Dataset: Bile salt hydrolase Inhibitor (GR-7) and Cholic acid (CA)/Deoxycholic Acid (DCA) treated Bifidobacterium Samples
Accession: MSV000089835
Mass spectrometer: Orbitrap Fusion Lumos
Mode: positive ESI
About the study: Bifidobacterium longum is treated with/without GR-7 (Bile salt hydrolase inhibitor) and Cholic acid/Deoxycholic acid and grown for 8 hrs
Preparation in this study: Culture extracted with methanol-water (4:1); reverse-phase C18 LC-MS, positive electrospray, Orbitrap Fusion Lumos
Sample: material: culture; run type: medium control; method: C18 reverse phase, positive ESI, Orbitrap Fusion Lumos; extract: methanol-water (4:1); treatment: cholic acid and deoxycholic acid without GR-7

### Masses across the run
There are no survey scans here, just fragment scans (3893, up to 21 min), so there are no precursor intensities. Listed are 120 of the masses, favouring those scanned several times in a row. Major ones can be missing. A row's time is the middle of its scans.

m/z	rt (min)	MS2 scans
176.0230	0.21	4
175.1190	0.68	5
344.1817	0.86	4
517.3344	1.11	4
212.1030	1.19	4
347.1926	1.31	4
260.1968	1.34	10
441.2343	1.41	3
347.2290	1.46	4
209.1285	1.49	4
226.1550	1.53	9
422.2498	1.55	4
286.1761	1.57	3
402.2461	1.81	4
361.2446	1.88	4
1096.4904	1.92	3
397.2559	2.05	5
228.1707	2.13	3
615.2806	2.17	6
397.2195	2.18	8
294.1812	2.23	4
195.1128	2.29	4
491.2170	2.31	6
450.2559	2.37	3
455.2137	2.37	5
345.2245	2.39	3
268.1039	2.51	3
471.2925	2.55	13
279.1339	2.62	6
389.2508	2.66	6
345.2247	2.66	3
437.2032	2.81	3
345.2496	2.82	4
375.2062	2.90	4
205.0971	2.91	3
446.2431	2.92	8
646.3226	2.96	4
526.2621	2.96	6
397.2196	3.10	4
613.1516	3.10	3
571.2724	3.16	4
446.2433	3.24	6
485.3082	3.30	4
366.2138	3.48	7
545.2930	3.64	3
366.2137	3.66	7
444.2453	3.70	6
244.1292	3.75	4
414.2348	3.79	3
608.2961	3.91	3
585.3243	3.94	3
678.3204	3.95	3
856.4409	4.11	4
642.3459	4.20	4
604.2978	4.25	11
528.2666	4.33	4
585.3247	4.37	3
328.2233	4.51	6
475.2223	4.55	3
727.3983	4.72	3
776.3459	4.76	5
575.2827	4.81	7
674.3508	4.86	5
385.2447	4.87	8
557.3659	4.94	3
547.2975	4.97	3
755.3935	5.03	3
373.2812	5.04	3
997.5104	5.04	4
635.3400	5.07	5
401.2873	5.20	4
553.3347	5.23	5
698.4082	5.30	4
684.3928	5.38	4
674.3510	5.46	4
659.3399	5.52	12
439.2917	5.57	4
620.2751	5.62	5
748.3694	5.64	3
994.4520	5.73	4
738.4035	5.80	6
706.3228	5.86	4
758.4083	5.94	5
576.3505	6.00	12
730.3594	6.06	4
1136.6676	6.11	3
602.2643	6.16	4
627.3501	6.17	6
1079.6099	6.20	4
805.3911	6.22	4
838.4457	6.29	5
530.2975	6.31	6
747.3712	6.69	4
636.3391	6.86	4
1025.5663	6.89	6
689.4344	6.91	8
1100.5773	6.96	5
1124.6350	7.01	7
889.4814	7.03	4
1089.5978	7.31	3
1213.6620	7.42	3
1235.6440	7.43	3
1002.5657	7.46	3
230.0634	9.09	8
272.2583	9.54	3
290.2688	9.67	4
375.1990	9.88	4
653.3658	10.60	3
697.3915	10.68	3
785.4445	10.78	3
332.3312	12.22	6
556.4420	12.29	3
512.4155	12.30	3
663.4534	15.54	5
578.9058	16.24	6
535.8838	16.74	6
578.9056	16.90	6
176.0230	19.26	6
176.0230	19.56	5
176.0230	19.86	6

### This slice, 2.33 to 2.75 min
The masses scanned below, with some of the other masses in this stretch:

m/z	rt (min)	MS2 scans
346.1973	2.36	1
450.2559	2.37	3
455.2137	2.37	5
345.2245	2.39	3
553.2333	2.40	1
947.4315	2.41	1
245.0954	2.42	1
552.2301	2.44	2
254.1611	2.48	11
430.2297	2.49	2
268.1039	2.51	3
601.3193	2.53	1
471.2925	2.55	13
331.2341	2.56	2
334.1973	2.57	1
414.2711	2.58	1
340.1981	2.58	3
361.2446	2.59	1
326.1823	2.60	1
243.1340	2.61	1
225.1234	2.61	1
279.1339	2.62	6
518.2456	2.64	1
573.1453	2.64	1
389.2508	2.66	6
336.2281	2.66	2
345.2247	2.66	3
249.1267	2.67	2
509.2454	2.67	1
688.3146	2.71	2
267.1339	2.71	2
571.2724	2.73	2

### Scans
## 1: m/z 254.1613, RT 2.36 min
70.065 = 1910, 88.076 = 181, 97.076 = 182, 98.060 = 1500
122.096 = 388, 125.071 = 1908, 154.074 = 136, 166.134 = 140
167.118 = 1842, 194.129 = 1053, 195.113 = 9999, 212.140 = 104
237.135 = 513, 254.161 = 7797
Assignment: Tentatively Verpacamide A, NC(N)=NCCCC1NC(=O)C2CCCN2C1=O or a related isomer (C11H19N5O2, [M+H]+). (p = 0.60). Likely class: Carboxylic acids and derivatives.
Annotated peaks: m/z 70.065 C4H8N+; m/z 98.060 C5H8NO+; m/z 125.071 C6H9N2O+; m/z 167.118 C9H15N2O+ (C2H5N3O lost); m/z 194.129 C10H16N3O+ (CH4N2O lost); m/z 195.113 C10H15N2O2+ (CH5N3 lost); m/z 237.135 C11H17N4O2+ (NH3 lost); m/z 254.161 precursor

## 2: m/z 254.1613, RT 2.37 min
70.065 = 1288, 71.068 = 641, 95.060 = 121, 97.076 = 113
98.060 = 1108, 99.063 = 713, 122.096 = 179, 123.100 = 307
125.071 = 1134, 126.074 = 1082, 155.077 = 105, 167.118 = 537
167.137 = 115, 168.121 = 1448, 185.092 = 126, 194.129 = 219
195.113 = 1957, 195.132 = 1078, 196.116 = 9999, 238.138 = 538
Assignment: Tentative composition C11H20N5O2+. Some main peaks are unassigned, so the spectrum may be mixed.

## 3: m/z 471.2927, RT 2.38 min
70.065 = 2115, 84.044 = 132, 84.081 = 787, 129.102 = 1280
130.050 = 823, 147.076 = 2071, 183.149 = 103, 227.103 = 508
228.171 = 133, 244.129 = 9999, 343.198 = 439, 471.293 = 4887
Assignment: Likely formula C21H38N6O6 ([M+H]+, ion C21H39N6O6+). (p = 0.98). Likely class: Carboxylic acids and derivatives.
Annotated peaks: m/z 70.065 C4H8N+; m/z 84.081 C5H10N+; m/z 129.102 C6H13N2O+; m/z 130.050 C5H8NO3+; m/z 147.076 C5H11N2O3+; m/z 244.129 C10H18N3O4+; m/z 343.198 C15H27N4O5+; m/z 471.293 precursor
Ranked candidates for C21H38N6O6 [M+H]+: CC(C)C(NC(=O)C(N)CCCCN)C(=O)N1CCCC1C(=O)NC(CCC(N)=O)C(=O)O (in silico) 0.20; none of these 0.80

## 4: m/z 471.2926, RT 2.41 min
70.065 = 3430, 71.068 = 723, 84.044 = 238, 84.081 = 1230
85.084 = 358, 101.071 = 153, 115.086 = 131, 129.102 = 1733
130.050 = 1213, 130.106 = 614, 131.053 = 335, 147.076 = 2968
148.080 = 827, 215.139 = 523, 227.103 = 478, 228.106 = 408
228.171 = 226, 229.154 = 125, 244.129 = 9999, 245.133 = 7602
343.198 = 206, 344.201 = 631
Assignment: Likely formula C21H38N6O6 ([M+H]+, ion C21H39N6O6+). (p = 0.96). Likely class: Carboxylic acids and derivatives.
Annotated peaks: m/z 70.065 C4H8N+; m/z 84.081 C5H10N+; m/z 129.102 C6H13N2O+; m/z 130.050 C5H8NO3+; m/z 147.076 C5H11N2O3+; m/z 215.139 C10H19N2O3+; m/z 244.129 C10H18N3O4+
Ranked candidates for C21H38N6O6 [M+H]+: CC(C)C(NC(=O)C(N)CCCCN)C(=O)N1CCCC1C(=O)NC(CCC(N)=O)C(=O)O (in silico) 0.20; none of these 0.80

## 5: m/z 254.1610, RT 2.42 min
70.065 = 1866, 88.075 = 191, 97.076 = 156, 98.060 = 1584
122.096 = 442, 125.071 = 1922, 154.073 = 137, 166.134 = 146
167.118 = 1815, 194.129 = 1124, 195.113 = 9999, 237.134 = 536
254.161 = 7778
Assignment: Tentatively Verpacamide A, NC(N)=NCCCC1NC(=O)C2CCCN2C1=O or a related isomer (C11H19N5O2, [M+H]+). (p = 0.59). Likely class: Carboxylic acids and derivatives.
Annotated peaks: m/z 70.065 C4H8N+; m/z 98.060 C5H8NO+; m/z 122.096 C8H12N+; m/z 125.071 C6H9N2O+; m/z 167.118 C9H15N2O+ (C2H5N3O lost); m/z 194.129 C10H16N3O+ (CH4N2O lost); m/z 195.113 C10H15N2O2+ (CH5N3 lost); m/z 237.134 C11H17N4O2+ (NH3 lost); m/z 254.161 precursor

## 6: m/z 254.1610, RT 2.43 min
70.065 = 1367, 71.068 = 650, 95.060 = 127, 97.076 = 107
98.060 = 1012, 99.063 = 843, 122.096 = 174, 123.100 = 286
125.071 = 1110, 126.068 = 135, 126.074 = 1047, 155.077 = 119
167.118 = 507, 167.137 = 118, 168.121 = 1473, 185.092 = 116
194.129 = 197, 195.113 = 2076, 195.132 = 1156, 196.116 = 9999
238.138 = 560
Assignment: Tentative composition C11H20N5O2+. Some main peaks are unassigned, so the spectrum may be mixed.

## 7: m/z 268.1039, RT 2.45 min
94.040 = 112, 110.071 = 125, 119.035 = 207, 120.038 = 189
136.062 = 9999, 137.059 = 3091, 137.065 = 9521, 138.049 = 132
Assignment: Tentatively Adenosine, Nc1ncnc2c1ncn2C1OC(CO)C(O)C1O (C10H13N5O4, [M+H]+). (p = 0.60). Likely class: Purine nucleosides.
Annotated peaks: m/z 136.062 C5H6N5+
Ranked candidates for C10H13N5O4 [M+H]+: Adenosine, Nc1ncnc2c1ncn2C1OC(CO)C(O)C1O 0.60; Nc1ncnc2c1ncn2C(CO)OC(C=O)CO 0.09; none of these 0.31

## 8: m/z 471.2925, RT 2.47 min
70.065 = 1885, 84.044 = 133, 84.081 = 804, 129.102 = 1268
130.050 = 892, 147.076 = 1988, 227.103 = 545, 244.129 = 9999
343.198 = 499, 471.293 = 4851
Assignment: Likely formula C21H38N6O6 ([M+H]+, ion C21H39N6O6+). (p = 0.98). Likely class: Carboxylic acids and derivatives.
Annotated peaks: m/z 70.065 C4H8N+; m/z 84.081 C5H10N+; m/z 129.102 C6H13N2O+; m/z 130.050 C5H8NO3+; m/z 147.076 C5H11N2O3+; m/z 244.129 C10H18N3O4+; m/z 343.198 C15H27N4O5+; m/z 471.293 precursor
Ranked candidates for C21H38N6O6 [M+H]+: CC(C)C(NC(=O)C(N)CCCCN)C(=O)N1CCCC1C(=O)NC(CCC(N)=O)C(=O)O (in silico) 0.20; none of these 0.80

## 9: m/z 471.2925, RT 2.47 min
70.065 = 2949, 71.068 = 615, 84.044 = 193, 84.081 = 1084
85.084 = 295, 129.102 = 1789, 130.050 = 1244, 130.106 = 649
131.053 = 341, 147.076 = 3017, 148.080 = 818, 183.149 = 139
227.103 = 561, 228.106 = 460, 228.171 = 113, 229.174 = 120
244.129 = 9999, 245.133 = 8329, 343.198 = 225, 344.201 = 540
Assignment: Likely formula C21H38N6O6 ([M+H]+, ion C21H39N6O6+). (p = 0.99).
Annotated peaks: m/z 70.065 C4H8N+; m/z 84.081 C5H10N+; m/z 129.102 C6H13N2O+; m/z 130.050 C5H8NO3+; m/z 147.076 C5H11N2O3+; m/z 244.129 C10H18N3O4+
Ranked candidates for C21H38N6O6 [M+H]+: CC(C)C(NC(=O)C(N)CCCCN)C(=O)N1CCCC1C(=O)NC(CCC(N)=O)C(=O)O (in silico) 0.15; none of these 0.85

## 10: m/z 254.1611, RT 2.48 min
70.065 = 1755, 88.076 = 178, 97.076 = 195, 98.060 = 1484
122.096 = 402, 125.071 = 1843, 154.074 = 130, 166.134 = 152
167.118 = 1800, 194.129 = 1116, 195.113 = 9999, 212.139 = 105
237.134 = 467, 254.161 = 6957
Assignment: Tentatively Verpacamide A, NC(N)=NCCCC1NC(=O)C2CCCN2C1=O or a related isomer (C11H19N5O2, [M+H]+). (p = 0.60). Likely class: Carboxylic acids and derivatives.
Annotated peaks: m/z 70.065 C4H8N+; m/z 98.060 C5H8NO+; m/z 122.096 C8H12N+; m/z 125.071 C6H9N2O+; m/z 167.118 C9H15N2O+ (C2H5N3O lost); m/z 194.129 C10H16N3O+ (CH4N2O lost); m/z 195.113 C10H15N2O2+ (CH5N3 lost); m/z 237.134 C11H17N4O2+ (NH3 lost); m/z 254.161 precursor

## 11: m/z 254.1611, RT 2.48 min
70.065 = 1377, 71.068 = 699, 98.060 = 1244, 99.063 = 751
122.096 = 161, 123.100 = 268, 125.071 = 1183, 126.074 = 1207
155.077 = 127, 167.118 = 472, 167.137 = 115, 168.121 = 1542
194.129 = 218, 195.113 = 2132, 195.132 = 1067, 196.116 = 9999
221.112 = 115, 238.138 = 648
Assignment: Tentative composition C11H20N5O2+. Some main peaks are unassigned, so the spectrum may be mixed.

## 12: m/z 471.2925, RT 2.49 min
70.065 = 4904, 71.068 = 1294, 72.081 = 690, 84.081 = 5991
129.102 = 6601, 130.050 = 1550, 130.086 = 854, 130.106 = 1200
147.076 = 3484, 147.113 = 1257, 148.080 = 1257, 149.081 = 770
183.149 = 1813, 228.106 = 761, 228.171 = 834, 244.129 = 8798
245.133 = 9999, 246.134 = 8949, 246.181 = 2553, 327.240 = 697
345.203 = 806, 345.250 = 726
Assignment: Likely formula C21H38N6O6 ([M+H]+, ion C21H39N6O6+). (p = 0.97).
Annotated peaks: m/z 70.065 C4H8N+; m/z 72.081 C4H10N+; m/z 84.081 C5H10N+; m/z 129.102 C6H13N2O+; m/z 130.050 C5H8NO3+; m/z 130.086 C6H12NO2+; m/z 147.076 C5H11N2O3+; m/z 147.113 C6H15N2O2+; m/z 149.081 C6H13O4+; m/z 183.149 C10H19N2O+; m/z 228.171 C11H22N3O2+; m/z 244.129 C10H18N3O4+; m/z 246.181 C11H24N3O3+; m/z 327.240 C16H31N4O3+; m/z 345.250 C16H33N4O4+
Ranked candidates for C21H38N6O6 [M+H]+: CC(C)C(NC(=O)C(N)CCCCN)C(=O)N1CCCC1C(=O)NC(CCC(N)=O)C(=O)O (in silico) 0.15; none of these 0.85

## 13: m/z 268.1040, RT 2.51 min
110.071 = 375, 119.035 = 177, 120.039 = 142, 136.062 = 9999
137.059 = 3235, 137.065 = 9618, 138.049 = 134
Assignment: Tentatively Adenosine, Nc1ncnc2c1ncn2C1OC(CO)C(O)C1O (C10H13N5O4, [M+H]+). (p = 0.60). Likely class: Purine nucleosides.
Annotated peaks: m/z 136.062 C5H6N5+
Ranked candidates for C10H13N5O4 [M+H]+: Adenosine, Nc1ncnc2c1ncn2C1OC(CO)C(O)C1O 0.60; Nc1ncnc2c1ncn2C(CO)OC(C=O)CO 0.09; none of these 0.31

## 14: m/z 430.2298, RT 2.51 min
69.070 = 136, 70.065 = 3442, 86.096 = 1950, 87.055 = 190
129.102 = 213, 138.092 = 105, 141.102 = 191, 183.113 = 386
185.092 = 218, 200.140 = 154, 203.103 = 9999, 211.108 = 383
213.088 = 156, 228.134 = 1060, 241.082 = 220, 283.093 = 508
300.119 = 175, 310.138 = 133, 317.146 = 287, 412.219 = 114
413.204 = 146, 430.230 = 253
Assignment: Likely formula C18H31N5O7 ([M+H]+, ion C18H32N5O7+). (p = 1.00). Likely class: Polypeptides.
Annotated peaks: m/z 70.065 C4H8N+; m/z 86.096 C5H12N+; m/z 203.103 C8H15N2O4+; m/z 228.134 C10H18N3O3+; m/z 283.093 C12H15N2O6+; m/z 430.230 precursor
Ranked candidates for C18H31N5O7 [M+H]+: CCC(C)C(N)C(=O)NC(CC(N)=O)C(=O)N1CCCC1C(=O)NC(CO)C(=O)O (in silico) 0.14; none of these 0.86

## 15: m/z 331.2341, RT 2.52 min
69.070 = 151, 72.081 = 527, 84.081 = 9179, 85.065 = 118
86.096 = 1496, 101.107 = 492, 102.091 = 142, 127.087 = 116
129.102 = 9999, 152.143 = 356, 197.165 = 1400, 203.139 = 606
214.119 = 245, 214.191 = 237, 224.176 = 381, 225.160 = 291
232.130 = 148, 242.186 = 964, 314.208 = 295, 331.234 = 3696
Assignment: Tentatively Lys-Ala-Leu, CC(C)CC(NC(=O)C(C)NC(=O)C(N)CCCCN)C(=O)O or a related isomer (C15H30N4O4, [M+H]+). (p = 0.52). Likely class: Polypeptides.
Annotated peaks: m/z 72.081 C4H10N+; m/z 84.081 C5H10N+; m/z 86.096 C5H12N+; m/z 101.107 C5H13N2+; m/z 129.102 C6H13N2O+; m/z 197.165 C11H21N2O+; m/z 203.139 C9H19N2O3+; m/z 242.186 C12H24N3O2+ (C3H7NO2 lost); m/z 331.234 precursor

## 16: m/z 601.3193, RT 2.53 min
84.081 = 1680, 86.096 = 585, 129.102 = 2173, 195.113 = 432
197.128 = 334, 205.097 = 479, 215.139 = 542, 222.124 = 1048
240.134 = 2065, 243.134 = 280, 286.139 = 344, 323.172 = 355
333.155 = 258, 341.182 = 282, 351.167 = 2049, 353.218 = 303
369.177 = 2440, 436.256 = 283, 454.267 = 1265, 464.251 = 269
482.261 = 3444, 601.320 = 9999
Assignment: Likely formula C26H44N6O10 ([M+H]+, ion C26H45N6O10+). (p = 0.84). Likely class: Polypeptides. This scan alone may not settle the call.
Annotated peaks: m/z 84.081 C5H10N+; m/z 86.096 C5H12N+; m/z 129.102 C6H13N2O+; m/z 195.113 C10H15N2O2+; m/z 197.128 C10H17N2O2+; m/z 205.097 C11H13N2O2+; m/z 215.139 C10H19N2O3+; m/z 222.124 C11H16N3O2+; m/z 240.134 C11H18N3O3+; m/z 243.134 C11H19N2O4+; m/z 286.139 C12H20N3O5+; m/z 323.172 C15H23N4O4+; m/z 333.155 C16H21N4O4+; m/z 341.182 C15H25N4O5+; m/z 351.167 C16H23N4O5+; m/z 353.218 C17H29N4O4+; m/z 369.177 C16H25N4O6+; m/z 436.256 C21H34N5O5+; m/z 454.267 C21H36N5O6+; m/z 482.261 C22H36N5O7+; m/z 601.320 precursor
Ranked candidates for C26H44N6O10 [M+H]+: CCC(C)C(NC(=O)C(CCC(=O)O)NC(=O)C(CCCCN)NC(=O)C1CCC(=O)N1)C(=O)NC(C(=O)O)C(C)O (in silico) 0.10; none of these 0.90

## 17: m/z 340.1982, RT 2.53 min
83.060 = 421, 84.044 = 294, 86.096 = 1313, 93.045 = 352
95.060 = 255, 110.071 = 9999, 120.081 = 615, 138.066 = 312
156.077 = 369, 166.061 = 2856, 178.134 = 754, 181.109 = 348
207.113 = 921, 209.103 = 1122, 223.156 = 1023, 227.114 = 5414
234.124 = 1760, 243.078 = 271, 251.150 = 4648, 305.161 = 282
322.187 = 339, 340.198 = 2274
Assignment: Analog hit: Histidinyl-Leucine | CC(C)CC(NC(=O)C(N)Cc1c[nH]cn1)C(=O)O | [M+H]+ | delta +71.0371 | +C3H5NO. 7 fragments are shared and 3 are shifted. Ion C15H26N5O4+, neutral C15H25N5O4. Treat the relationship as a lead only.
Annotated peaks: m/z 83.060 C4H7N2+; m/z 84.044 C4H6NO+; m/z 86.096 C5H12N+; m/z 95.060 C5H7N2+; m/z 110.071 C5H8N3+; m/z 120.081 C8H10N+; m/z 138.066 C6H8N3O+; m/z 156.077 C6H10N3O2+; m/z 166.061 C7H8N3O2+; m/z 178.134 C10H16N3+; m/z 181.109 C8H13N4O+; m/z 207.113 C11H15N2O2+; m/z 209.103 C9H13N4O2+; m/z 223.156 C11H19N4O+; m/z 227.114 C9H15N4O3+; m/z 251.150 C12H19N4O2+ (C3H7NO2 lost); m/z 322.187 C15H24N5O3+ (H2O lost); m/z 340.198 precursor

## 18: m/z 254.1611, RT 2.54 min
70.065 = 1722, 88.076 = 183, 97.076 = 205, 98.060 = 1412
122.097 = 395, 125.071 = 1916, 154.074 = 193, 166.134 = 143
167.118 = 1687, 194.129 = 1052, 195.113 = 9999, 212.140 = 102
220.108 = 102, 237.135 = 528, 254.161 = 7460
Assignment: Tentatively Verpacamide A, NC(N)=NCCCC1NC(=O)C2CCCN2C1=O or a related isomer (C11H19N5O2, [M+H]+). (p = 0.60). Likely class: Carboxylic acids and derivatives.
Annotated peaks: m/z 70.065 C4H8N+; m/z 98.060 C5H8NO+; m/z 125.071 C6H9N2O+; m/z 167.118 C9H15N2O+ (C2H5N3O lost); m/z 194.129 C10H16N3O+ (CH4N2O lost); m/z 195.113 C10H15N2O2+ (CH5N3 lost); m/z 237.135 C11H17N4O2+ (NH3 lost); m/z 254.161 precursor

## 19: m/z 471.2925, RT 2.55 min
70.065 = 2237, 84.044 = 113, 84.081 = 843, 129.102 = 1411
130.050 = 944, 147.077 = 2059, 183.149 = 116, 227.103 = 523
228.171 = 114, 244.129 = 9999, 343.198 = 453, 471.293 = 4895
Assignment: Likely formula C21H38N6O6 ([M+H]+, ion C21H39N6O6+). (p = 0.98). Likely class: Carboxylic acids and derivatives.
Annotated peaks: m/z 70.065 C4H8N+; m/z 84.081 C5H10N+; m/z 129.102 C6H13N2O+; m/z 130.050 C5H8NO3+; m/z 147.077 C5H11N2O3+; m/z 244.129 C10H18N3O4+; m/z 343.198 C15H27N4O5+; m/z 471.293 precursor
Ranked candidates for C21H38N6O6 [M+H]+: CC(C)C(NC(=O)C(N)CCCCN)C(=O)N1CCCC1C(=O)NC(CCC(N)=O)C(=O)O (in silico) 0.20; none of these 0.80

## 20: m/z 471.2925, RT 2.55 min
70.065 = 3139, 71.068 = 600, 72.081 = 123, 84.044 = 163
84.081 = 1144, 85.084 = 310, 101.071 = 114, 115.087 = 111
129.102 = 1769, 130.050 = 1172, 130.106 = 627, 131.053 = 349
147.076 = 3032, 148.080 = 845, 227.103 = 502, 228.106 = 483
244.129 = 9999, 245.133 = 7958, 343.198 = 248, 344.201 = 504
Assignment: Likely formula C21H38N6O6 ([M+H]+, ion C21H39N6O6+). (p = 0.96). Likely class: Carboxylic acids and derivatives.
Annotated peaks: m/z 70.065 C4H8N+; m/z 84.081 C5H10N+; m/z 129.102 C6H13N2O+; m/z 130.050 C5H8NO3+; m/z 147.076 C5H11N2O3+; m/z 244.129 C10H18N3O4+
Ranked candidates for C21H38N6O6 [M+H]+: CC(C)C(NC(=O)C(N)CCCCN)C(=O)N1CCCC1C(=O)NC(CCC(N)=O)C(=O)O (in silico) 0.20; none of these 0.80

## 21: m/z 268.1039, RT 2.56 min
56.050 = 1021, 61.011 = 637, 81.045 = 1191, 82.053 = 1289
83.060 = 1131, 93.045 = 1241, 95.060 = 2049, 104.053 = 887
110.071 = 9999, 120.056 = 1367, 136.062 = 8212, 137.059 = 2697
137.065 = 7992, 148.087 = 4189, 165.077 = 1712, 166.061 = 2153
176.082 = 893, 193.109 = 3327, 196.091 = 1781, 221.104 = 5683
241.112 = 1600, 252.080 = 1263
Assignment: Tentatively Adenosine, Nc1ncnc2c1ncn2C1OC(CO)C(O)C1O or a related isomer (C10H13N5O4, [M+H]+). (p = 0.63).
Annotated peaks: m/z 56.050 C3H6N+; m/z 81.045 C4H5N2+; m/z 83.060 C4H7N2+; m/z 93.045 C5H5N2+; m/z 95.060 C5H7N2+; m/z 110.071 C5H8N3+; m/z 120.056 C6H6N3+; m/z 136.062 C5H6N5+; m/z 148.087 C8H10N3+; m/z 165.077 C7H9N4O+; m/z 166.061 C7H8N3O2+; m/z 176.082 C9H10N3O+ (CH4N2O3 lost); m/z 193.109 C9H13N4O+ (CHNO3 lost)
Ranked candidates for C10H13N5O4 [M+H]+: Adenosine, Nc1ncnc2c1ncn2C1OC(CO)C(O)C1O 0.25; none of these 0.75

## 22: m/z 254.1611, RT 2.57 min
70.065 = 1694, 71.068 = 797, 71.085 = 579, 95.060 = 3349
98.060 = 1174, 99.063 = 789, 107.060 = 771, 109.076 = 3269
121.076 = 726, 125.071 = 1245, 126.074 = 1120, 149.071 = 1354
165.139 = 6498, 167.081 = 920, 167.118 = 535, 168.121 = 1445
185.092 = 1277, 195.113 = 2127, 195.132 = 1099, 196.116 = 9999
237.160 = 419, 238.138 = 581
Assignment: Composition C11H20N5O2+; not identified further. (p = 0.98). Likely class: Carboxylic acids and derivatives. This scan alone may not settle the call.
Annotated peaks: m/z 70.065 C4H8N+; m/z 71.085 C5H11+; m/z 95.060 C5H7N2+; m/z 98.060 C5H8NO+; m/z 107.060 C6H7N2+; m/z 109.076 C6H9N2+; m/z 121.076 C7H9N2+; m/z 125.071 C6H9N2O+; m/z 149.071 C8H9N2O+; m/z 165.139 C10H17N2+ (CH3N3O2 lost); m/z 167.081 C8H11N2O2+ (C3H9N3 lost); m/z 167.118 C9H15N2O+ (C2H5N3O lost); m/z 195.113 C10H15N2O2+ (CH5N3 lost)

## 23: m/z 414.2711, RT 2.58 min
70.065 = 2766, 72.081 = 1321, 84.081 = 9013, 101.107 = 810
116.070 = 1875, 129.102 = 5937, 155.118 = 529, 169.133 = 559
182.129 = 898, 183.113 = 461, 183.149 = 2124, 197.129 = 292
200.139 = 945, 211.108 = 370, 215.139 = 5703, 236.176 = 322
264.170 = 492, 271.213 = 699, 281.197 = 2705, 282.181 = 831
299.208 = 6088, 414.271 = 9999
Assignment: Likely formula C19H35N5O5 ([M+H]+, ion C19H36N5O5+). (p = 0.96).
Annotated peaks: m/z 70.065 C4H8N+; m/z 72.081 C4H10N+; m/z 84.081 C5H10N+; m/z 101.107 C5H13N2+; m/z 116.070 C5H10NO2+; m/z 129.102 C6H13N2O+; m/z 155.118 C8H15N2O+; m/z 169.133 C9H17N2O+; m/z 182.129 C9H16N3O+; m/z 183.113 C9H15N2O2+; m/z 183.149 C10H19N2O+; m/z 200.139 C9H18N3O2+; m/z 211.108 C10H15N2O3+; m/z 215.139 C10H19N2O3+; m/z 264.170 C14H22N3O2+; m/z 271.213 C13H27N4O2+; m/z 281.197 C14H25N4O2+; m/z 282.181 C14H24N3O3+; m/z 299.208 C14H27N4O3+; m/z 414.271 precursor
Ranked candidates for C19H35N5O5 [M+H]+: CC(NC(=O)C(N)CCCCN)C(=O)NC(C(=O)N1CCCC1C(=O)O)C(C)C (in silico) 0.17; none of these 0.83

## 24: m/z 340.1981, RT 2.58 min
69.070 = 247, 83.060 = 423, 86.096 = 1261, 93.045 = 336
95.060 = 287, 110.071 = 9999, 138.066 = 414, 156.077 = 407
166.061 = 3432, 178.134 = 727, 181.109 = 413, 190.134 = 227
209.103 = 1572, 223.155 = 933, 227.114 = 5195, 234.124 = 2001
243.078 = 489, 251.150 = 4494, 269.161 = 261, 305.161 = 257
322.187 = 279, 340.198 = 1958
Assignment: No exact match. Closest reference: Histidinyl-Isoleucine, CCC(C)C(NC(=O)C(N)Cc1cnc[nH]1)C(=O)O ([M+H]+ 269.1608), shifted by +71.0371 (+C3H5NO). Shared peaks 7, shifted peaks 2. That gives C15H25N5O4 ([M+H]+). The formula is firmer than the structure.
Annotated peaks: m/z 83.060 C4H7N2+; m/z 86.096 C5H12N+; m/z 93.045 C5H5N2+; m/z 95.060 C5H7N2+; m/z 110.071 C5H8N3+; m/z 138.066 C6H8N3O+; m/z 156.077 C6H10N3O2+; m/z 166.061 C7H8N3O2+; m/z 178.134 C10H16N3+; m/z 181.109 C8H13N4O+; m/z 209.103 C9H13N4O2+; m/z 223.155 C11H19N4O+; m/z 227.114 C9H15N4O3+; m/z 251.150 C12H19N4O2+ (C3H7NO2 lost); m/z 269.161 C12H21N4O3+ (C3H5NO lost); m/z 322.187 C15H24N5O3+ (H2O lost); m/z 340.198 precursor

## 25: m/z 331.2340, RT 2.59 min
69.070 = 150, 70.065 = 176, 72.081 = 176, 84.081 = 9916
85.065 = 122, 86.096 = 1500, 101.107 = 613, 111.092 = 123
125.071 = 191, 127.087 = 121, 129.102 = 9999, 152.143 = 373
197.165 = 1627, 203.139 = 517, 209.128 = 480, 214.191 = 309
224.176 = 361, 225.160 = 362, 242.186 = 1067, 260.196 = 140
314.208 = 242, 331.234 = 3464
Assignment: Tentatively Lys-Ala-Leu, CC(C)CC(NC(=O)C(C)NC(=O)C(N)CCCCN)C(=O)O or a related isomer (C15H30N4O4, [M+H]+). (p = 0.52). Likely class: Polypeptides.
Annotated peaks: m/z 84.081 C5H10N+; m/z 86.096 C5H12N+; m/z 101.107 C5H13N2+; m/z 129.102 C6H13N2O+; m/z 197.165 C11H21N2O+; m/z 203.139 C9H19N2O3+; m/z 242.186 C12H24N3O2+ (C3H7NO2 lost); m/z 331.234 precursor

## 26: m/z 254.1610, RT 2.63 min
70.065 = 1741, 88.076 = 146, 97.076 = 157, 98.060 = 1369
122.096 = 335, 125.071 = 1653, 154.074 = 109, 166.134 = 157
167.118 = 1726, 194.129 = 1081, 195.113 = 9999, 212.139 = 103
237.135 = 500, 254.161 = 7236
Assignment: Tentatively Verpacamide A, NC(N)=NCCCC1NC(=O)C2CCCN2C1=O or a related isomer (C11H19N5O2, [M+H]+). (p = 0.60). Likely class: Carboxylic acids and derivatives.
Annotated peaks: m/z 70.065 C4H8N+; m/z 98.060 C5H8NO+; m/z 125.071 C6H9N2O+; m/z 167.118 C9H15N2O+ (C2H5N3O lost); m/z 194.129 C10H16N3O+ (CH4N2O lost); m/z 195.113 C10H15N2O2+ (CH5N3 lost); m/z 237.135 C11H17N4O2+ (NH3 lost); m/z 254.161 precursor

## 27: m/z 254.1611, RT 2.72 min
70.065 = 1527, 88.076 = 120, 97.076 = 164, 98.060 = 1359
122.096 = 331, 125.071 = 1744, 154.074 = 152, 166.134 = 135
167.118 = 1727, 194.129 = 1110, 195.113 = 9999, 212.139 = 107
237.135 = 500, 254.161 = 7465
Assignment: Tentatively Verpacamide A, NC(N)=NCCCC1NC(=O)C2CCCN2C1=O or a related isomer (C11H19N5O2, [M+H]+). (p = 0.60). Likely class: Carboxylic acids and derivatives.
Annotated peaks: m/z 70.065 C4H8N+; m/z 98.060 C5H8NO+; m/z 125.071 C6H9N2O+; m/z 167.118 C9H15N2O+ (C2H5N3O lost); m/z 194.129 C10H16N3O+ (CH4N2O lost); m/z 195.113 C10H15N2O2+ (CH5N3 lost); m/z 237.135 C11H17N4O2+ (NH3 lost); m/z 254.161 precursor

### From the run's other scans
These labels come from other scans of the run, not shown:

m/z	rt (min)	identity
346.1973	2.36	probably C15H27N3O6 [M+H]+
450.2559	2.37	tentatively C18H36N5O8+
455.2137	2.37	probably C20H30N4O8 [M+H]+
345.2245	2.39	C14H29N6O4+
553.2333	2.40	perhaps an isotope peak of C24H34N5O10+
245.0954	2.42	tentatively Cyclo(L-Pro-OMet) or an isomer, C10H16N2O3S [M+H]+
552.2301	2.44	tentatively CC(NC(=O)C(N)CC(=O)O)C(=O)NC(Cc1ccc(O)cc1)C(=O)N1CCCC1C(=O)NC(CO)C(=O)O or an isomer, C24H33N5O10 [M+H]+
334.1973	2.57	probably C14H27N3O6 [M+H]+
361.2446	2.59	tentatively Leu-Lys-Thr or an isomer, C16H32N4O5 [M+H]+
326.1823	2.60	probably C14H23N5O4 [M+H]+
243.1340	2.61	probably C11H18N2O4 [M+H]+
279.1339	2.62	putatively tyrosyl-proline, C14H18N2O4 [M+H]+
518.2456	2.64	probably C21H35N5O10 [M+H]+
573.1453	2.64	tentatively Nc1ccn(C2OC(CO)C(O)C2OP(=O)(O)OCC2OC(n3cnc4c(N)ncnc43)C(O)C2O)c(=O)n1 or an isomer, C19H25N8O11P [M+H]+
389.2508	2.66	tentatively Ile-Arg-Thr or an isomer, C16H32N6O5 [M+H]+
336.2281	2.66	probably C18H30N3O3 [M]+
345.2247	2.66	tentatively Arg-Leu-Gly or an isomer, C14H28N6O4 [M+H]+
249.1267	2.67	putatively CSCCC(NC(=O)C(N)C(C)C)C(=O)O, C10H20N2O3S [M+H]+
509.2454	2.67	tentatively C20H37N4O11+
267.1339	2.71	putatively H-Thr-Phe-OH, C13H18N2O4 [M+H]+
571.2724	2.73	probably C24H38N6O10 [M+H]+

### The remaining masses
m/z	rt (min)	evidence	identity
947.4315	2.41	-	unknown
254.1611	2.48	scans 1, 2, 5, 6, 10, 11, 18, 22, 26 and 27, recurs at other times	tentatively Verpacamide A or an isomer, C11H19N5O2 [M+H]+ (perhaps background, or a peak's tail)
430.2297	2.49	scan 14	probably C18H31N5O7 [M+H]+
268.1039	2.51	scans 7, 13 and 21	tentatively Adenosine, C10H13N5O4 [M+H]+
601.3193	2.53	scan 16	probably C26H44N6O10 [M+H]+
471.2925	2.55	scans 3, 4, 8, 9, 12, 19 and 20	probably C21H38N6O6 [M+H]+
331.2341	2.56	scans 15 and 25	tentatively Lys-Ala-Leu or an isomer, C15H30N4O4 [M+H]+
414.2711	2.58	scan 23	probably C19H35N5O5 [M+H]+
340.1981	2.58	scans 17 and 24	probably C15H25N5O4 [M+H]+
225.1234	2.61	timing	probably [M+H-H2O]+ of the molecule that gives 243.1340 (C11H18N2O4)
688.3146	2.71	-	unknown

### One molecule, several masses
- At 2.61 min, 2 masses probably come from one molecule, C11H18N2O4: 243.1340 [M+H]+ and 225.1234 [M+H-H2O]+.